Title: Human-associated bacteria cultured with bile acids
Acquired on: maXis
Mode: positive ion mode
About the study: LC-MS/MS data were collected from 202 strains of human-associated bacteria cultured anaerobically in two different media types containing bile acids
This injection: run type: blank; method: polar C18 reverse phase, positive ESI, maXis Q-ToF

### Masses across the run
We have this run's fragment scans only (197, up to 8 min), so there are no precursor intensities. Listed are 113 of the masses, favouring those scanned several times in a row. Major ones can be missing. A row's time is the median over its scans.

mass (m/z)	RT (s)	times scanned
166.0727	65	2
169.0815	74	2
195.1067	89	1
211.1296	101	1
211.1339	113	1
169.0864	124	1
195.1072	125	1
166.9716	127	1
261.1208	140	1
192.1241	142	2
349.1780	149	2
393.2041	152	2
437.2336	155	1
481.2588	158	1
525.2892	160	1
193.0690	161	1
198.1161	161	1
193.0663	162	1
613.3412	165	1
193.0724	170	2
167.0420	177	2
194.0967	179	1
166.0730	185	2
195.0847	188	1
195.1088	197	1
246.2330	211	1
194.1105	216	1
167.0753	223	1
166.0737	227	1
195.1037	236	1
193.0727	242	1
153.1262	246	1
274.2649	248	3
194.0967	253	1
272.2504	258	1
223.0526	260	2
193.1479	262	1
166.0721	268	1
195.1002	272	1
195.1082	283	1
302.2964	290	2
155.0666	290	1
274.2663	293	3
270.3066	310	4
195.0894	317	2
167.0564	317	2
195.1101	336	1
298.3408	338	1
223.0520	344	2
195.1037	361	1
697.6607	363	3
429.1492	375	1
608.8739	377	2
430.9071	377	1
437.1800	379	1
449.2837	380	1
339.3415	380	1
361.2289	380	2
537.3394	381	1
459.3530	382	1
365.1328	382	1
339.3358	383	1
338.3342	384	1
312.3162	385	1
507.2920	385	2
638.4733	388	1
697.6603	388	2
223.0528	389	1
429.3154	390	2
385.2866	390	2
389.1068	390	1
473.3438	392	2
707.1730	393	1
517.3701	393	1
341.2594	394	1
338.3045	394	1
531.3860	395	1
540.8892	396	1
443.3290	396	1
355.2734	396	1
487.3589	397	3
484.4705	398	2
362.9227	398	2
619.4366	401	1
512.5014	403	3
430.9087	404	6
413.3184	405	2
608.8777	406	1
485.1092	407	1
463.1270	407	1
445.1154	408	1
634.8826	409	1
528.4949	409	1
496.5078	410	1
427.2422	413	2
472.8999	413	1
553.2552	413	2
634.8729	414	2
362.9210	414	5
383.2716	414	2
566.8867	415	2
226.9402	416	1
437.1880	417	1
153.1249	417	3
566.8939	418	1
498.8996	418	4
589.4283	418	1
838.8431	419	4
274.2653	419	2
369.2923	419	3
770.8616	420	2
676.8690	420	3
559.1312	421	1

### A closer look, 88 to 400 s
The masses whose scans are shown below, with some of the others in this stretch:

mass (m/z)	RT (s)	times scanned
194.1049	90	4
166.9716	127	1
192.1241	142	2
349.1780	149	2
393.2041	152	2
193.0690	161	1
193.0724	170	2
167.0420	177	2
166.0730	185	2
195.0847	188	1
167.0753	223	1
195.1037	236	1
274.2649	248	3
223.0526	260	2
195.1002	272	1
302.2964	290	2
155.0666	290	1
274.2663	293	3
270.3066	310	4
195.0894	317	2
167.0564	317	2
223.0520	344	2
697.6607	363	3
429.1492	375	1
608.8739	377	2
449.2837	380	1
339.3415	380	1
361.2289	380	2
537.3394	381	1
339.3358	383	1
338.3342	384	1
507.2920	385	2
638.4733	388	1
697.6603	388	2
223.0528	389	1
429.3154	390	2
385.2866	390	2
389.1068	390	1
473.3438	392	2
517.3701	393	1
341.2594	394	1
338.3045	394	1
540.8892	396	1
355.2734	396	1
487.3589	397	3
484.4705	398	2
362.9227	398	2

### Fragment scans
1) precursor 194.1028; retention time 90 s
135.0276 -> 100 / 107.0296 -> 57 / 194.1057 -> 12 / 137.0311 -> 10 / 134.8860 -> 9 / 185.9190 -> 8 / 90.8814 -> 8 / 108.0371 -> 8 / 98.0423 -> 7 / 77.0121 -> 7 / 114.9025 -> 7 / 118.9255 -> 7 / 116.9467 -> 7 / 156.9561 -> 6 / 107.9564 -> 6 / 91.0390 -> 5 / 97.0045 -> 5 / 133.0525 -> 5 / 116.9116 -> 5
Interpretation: Best ion formula, uncertain: C8H12N5O+. This scan alone may not settle the call. Some main peaks are unassigned, so the spectrum may be mixed.

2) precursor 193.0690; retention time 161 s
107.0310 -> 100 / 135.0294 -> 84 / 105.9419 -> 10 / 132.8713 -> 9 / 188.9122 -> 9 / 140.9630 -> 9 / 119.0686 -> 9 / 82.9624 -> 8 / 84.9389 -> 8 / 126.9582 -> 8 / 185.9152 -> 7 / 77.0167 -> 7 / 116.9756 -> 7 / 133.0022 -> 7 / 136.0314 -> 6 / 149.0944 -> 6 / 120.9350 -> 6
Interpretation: Best ion formula, uncertain: C6H10N4NaO2+. This scan alone may not settle the call. Some main peaks are unassigned, so the spectrum may be mixed.

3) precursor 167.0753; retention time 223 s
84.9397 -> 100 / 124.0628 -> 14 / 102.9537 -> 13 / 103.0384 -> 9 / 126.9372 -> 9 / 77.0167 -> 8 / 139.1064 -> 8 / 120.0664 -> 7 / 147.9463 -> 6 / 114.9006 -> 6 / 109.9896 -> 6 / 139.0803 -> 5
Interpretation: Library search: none. Formula: undetermined.

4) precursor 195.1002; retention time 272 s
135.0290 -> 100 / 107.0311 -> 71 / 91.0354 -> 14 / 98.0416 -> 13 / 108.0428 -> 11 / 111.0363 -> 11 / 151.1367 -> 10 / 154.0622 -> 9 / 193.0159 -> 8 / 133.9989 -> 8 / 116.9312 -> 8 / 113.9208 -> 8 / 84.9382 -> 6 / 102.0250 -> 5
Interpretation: Best ion formula, uncertain: C11H15O3+. This scan alone may not settle the call. Some main peaks are unassigned, so the spectrum may be mixed.

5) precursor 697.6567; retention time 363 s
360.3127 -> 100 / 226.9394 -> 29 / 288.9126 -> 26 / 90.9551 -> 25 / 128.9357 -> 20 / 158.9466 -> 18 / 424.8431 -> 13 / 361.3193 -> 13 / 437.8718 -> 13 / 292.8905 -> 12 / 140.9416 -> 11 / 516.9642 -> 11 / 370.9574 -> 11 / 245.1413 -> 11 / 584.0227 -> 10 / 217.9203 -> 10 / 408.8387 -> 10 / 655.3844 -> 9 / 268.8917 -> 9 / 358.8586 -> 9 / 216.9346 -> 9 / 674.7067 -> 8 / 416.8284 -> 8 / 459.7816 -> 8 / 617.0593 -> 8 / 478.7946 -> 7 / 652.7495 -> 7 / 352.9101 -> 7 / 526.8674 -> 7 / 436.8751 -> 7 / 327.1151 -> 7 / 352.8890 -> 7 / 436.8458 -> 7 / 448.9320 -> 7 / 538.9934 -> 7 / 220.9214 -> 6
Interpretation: Likely inorganic or metal-containing ion. Estimated probability 0.65.

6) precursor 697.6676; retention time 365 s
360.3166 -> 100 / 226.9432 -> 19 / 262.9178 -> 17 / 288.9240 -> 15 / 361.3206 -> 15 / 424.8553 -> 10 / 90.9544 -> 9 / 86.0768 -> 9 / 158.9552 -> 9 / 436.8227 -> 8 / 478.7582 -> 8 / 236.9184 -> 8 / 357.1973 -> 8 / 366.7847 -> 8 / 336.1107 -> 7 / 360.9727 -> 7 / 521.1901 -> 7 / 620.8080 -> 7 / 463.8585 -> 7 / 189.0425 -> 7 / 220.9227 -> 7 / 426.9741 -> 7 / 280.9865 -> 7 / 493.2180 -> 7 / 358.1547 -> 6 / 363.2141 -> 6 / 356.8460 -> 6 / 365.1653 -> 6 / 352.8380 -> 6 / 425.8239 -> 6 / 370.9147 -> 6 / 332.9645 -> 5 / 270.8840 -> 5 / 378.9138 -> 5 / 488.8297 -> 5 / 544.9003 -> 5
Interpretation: Likely inorganic or metal-containing ion. Estimated probability 0.65.

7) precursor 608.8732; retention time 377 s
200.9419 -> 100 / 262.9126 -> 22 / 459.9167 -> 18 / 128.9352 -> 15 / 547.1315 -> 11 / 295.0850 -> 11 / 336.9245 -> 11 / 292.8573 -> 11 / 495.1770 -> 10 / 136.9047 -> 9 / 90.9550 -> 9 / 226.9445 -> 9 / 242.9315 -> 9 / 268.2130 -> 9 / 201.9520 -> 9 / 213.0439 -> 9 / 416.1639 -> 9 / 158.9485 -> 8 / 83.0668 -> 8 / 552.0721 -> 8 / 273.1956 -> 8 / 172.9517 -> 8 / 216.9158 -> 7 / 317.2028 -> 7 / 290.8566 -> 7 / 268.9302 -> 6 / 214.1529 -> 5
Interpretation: Likely inorganic or metal-containing ion. Estimated probability 0.65.

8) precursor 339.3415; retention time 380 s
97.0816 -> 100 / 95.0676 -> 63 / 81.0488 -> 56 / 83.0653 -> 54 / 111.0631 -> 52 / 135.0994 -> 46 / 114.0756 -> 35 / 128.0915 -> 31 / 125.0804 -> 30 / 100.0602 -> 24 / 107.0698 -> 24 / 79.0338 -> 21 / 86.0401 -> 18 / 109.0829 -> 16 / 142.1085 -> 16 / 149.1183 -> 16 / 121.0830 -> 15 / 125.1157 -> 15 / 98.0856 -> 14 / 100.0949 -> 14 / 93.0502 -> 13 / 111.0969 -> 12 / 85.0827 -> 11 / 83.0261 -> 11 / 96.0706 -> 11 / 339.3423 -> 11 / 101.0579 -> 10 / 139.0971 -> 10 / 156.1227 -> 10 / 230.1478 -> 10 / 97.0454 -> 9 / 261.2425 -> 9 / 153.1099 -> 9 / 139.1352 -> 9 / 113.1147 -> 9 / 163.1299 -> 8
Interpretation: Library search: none. Formula: undetermined. Small ions: 139.0971 C6H11N4+, 107.0698 C4H11O3+.

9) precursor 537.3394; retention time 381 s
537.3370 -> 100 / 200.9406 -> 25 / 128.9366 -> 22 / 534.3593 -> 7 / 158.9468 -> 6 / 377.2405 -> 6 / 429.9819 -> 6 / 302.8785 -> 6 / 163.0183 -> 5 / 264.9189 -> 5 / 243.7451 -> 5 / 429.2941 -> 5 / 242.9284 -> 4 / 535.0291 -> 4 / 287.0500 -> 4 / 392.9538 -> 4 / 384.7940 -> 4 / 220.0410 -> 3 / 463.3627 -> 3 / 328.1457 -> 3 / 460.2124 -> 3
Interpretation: Best ion formula, uncertain: C28H50NaO8+. This scan alone may not settle the call.

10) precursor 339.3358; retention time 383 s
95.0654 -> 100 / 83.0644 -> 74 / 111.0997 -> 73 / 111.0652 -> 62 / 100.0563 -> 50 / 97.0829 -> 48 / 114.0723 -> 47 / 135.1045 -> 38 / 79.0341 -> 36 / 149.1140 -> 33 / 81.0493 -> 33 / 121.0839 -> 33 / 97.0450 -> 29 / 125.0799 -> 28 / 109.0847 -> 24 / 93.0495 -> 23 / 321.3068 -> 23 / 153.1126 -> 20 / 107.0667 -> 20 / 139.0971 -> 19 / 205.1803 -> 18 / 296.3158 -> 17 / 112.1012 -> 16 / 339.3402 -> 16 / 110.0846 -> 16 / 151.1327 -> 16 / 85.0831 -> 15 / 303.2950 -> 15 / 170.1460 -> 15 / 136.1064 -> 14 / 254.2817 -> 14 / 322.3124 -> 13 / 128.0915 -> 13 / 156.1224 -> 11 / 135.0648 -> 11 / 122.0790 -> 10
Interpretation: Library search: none. Formula: undetermined. Small ions: 139.0971 C6H11N4+.

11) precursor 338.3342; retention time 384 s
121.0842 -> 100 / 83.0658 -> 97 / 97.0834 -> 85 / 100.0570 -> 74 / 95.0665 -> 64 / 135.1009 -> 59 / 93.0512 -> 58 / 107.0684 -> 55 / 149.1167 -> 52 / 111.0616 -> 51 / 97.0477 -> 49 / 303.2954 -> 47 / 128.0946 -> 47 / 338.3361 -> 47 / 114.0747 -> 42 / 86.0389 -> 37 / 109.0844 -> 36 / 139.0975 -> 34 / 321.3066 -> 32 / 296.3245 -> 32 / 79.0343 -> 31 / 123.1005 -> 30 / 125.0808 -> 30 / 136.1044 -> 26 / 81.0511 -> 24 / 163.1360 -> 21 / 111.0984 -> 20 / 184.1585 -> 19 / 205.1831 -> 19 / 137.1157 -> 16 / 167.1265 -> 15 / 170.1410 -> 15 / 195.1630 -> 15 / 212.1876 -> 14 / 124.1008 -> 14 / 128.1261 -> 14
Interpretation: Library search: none. Formula: undetermined. Precursor loses NH3 to 321.3066, C2H2O to 296.3245. Small ions: 135.1009 C6H15O3+.

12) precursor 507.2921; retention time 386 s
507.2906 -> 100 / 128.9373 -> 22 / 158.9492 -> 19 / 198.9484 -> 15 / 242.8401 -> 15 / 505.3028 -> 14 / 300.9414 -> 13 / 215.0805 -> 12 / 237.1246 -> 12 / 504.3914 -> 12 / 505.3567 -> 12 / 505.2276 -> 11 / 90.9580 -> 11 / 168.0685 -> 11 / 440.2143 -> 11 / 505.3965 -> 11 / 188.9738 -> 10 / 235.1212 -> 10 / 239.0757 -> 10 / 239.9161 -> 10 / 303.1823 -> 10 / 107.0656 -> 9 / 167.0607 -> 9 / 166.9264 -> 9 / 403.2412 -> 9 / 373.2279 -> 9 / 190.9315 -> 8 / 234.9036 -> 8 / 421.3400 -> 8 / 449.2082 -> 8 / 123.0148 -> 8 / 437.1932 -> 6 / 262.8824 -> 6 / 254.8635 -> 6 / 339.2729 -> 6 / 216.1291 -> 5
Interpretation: Best ion formula, uncertain: C26H44NaO8+. This scan alone may not settle the call. Some main peaks are unassigned, so the spectrum may be mixed.

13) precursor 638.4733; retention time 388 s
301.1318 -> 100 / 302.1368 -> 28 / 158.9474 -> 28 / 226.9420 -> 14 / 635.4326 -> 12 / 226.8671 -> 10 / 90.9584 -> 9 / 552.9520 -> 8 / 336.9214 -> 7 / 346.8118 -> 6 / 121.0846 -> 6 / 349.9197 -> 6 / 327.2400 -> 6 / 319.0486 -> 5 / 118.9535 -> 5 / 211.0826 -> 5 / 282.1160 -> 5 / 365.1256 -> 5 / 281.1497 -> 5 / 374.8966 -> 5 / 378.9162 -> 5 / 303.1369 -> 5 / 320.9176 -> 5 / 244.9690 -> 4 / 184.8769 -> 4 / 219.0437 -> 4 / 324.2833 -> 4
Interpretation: Best ion formula, uncertain: C33H69NO8P+. This scan alone may not settle the call.

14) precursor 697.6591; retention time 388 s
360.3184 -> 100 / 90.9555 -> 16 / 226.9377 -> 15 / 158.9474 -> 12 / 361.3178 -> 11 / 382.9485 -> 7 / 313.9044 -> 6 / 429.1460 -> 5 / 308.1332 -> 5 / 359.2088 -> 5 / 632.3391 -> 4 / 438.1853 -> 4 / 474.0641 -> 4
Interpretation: The ion is C44H86N2NaO2+. This scan alone may not settle the call. Some main peaks are unassigned, so the spectrum may be mixed.

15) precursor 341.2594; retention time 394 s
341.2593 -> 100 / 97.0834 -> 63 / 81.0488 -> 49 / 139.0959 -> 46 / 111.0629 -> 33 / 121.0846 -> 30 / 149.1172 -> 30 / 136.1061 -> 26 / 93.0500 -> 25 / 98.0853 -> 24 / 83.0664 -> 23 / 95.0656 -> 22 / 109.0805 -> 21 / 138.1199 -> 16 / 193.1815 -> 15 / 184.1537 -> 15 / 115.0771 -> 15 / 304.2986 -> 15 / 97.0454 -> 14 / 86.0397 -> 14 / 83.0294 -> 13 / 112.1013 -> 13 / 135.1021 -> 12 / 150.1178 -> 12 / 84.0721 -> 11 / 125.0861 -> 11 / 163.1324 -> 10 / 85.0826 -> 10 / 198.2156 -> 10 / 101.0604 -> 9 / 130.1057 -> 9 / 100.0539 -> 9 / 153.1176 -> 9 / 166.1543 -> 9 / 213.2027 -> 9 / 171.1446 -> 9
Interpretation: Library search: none. Formula: undetermined. Small ions: 135.1021 C6H15O3+, 101.0604 C5H9O2+.

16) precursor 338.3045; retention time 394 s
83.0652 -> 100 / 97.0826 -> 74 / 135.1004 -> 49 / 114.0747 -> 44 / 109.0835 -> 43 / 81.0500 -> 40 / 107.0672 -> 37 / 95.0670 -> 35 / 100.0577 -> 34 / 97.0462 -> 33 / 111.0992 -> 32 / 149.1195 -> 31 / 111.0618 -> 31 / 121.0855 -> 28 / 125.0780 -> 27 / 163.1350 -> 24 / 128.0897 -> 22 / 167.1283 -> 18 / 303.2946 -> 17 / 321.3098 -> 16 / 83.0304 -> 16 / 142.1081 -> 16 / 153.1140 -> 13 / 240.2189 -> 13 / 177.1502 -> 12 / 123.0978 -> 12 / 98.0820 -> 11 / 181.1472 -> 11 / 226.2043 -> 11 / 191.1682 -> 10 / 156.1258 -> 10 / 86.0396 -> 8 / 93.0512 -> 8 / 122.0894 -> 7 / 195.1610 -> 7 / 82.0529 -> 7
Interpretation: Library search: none. Formula: undetermined. Small ions: 121.0855 C5H13O3+.

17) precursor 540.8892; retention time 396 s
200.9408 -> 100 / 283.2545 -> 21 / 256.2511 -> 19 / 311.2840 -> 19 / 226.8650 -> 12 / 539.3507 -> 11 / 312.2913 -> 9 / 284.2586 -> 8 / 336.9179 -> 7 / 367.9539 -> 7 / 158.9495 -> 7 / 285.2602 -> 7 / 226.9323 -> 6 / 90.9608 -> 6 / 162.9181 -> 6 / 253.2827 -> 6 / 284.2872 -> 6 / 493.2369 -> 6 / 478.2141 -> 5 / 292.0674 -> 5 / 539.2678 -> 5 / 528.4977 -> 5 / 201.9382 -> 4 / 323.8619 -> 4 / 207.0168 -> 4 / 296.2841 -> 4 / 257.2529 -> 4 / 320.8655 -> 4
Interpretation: Likely inorganic or metal-containing ion. This scan alone may not settle the call. Estimated probability 0.78.

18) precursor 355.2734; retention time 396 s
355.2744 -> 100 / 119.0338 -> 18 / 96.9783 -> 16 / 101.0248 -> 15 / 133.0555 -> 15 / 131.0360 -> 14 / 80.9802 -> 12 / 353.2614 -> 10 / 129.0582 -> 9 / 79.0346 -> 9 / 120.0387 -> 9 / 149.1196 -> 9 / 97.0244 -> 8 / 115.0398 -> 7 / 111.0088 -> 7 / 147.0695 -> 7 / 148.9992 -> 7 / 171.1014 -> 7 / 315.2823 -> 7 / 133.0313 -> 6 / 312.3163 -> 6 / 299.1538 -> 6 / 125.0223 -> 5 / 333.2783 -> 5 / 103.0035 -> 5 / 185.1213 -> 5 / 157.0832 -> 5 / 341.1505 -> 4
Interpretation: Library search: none. Formula: undetermined. Small ions: 115.0398 C5H7O3+, 103.0035 C3H3O4+.

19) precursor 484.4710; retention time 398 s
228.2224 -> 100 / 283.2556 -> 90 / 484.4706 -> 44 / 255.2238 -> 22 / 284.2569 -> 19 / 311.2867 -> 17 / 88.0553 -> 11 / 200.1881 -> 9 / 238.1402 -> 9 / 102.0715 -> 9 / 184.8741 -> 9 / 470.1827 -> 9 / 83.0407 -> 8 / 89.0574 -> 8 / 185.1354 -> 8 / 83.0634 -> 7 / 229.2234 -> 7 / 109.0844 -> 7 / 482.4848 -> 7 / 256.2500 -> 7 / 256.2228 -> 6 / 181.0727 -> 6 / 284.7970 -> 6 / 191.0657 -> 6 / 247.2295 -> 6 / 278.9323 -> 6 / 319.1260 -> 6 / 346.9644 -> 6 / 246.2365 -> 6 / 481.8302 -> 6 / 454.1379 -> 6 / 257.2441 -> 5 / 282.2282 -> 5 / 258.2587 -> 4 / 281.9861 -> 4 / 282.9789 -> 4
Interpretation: Best ion formula, uncertain: C30H62NO3+. This scan alone may not settle the call. Some main peaks are unassigned, so the spectrum may be mixed.

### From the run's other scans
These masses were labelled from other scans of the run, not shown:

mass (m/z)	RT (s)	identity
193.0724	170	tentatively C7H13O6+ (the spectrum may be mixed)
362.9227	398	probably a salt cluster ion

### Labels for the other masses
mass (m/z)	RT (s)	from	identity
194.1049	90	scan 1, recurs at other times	tentatively C8H12N5O+ (the spectrum may be mixed) (perhaps background, or a peak's tail)
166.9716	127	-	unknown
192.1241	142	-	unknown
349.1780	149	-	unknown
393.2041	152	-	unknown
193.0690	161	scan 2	tentatively C6H10N4NaO2+ (the spectrum may be mixed)
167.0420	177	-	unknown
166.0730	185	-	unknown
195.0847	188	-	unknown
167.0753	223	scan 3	unknown
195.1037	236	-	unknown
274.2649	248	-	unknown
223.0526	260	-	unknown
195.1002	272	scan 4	tentatively C11H15O3+ (the spectrum may be mixed)
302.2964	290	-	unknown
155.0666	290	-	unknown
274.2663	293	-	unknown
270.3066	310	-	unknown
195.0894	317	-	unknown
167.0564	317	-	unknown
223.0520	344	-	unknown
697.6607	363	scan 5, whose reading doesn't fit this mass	unknown
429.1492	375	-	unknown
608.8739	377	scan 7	probably an inorganic or metal-containing ion
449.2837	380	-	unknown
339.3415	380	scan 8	unknown
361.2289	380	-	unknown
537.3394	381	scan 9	tentatively C28H50NaO8+
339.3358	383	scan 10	unknown
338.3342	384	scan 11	unknown
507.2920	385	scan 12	tentatively C26H44NaO8+ (the spectrum may be mixed)
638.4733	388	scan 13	tentatively C33H69NO8P+
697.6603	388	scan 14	probably C44H86N2NaO2+ (the spectrum may be mixed)
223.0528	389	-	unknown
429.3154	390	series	likely an ethoxylated polymer, in a series 44.026 Da apart in neutral mass
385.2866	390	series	likely an ethoxylated polymer, in a series 44.026 Da apart in neutral mass
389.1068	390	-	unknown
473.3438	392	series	likely an ethoxylated polymer, in a series 44.026 Da apart in neutral mass
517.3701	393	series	likely an ethoxylated polymer, in a series 44.026 Da apart in neutral mass
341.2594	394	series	likely an ethoxylated polymer, in a series 44.026 Da apart in neutral mass
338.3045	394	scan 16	unknown
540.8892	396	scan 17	probably an inorganic or metal-containing ion
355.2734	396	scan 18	unknown
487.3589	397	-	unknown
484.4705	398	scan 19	tentatively C30H62NO3+ (the spectrum may be mixed)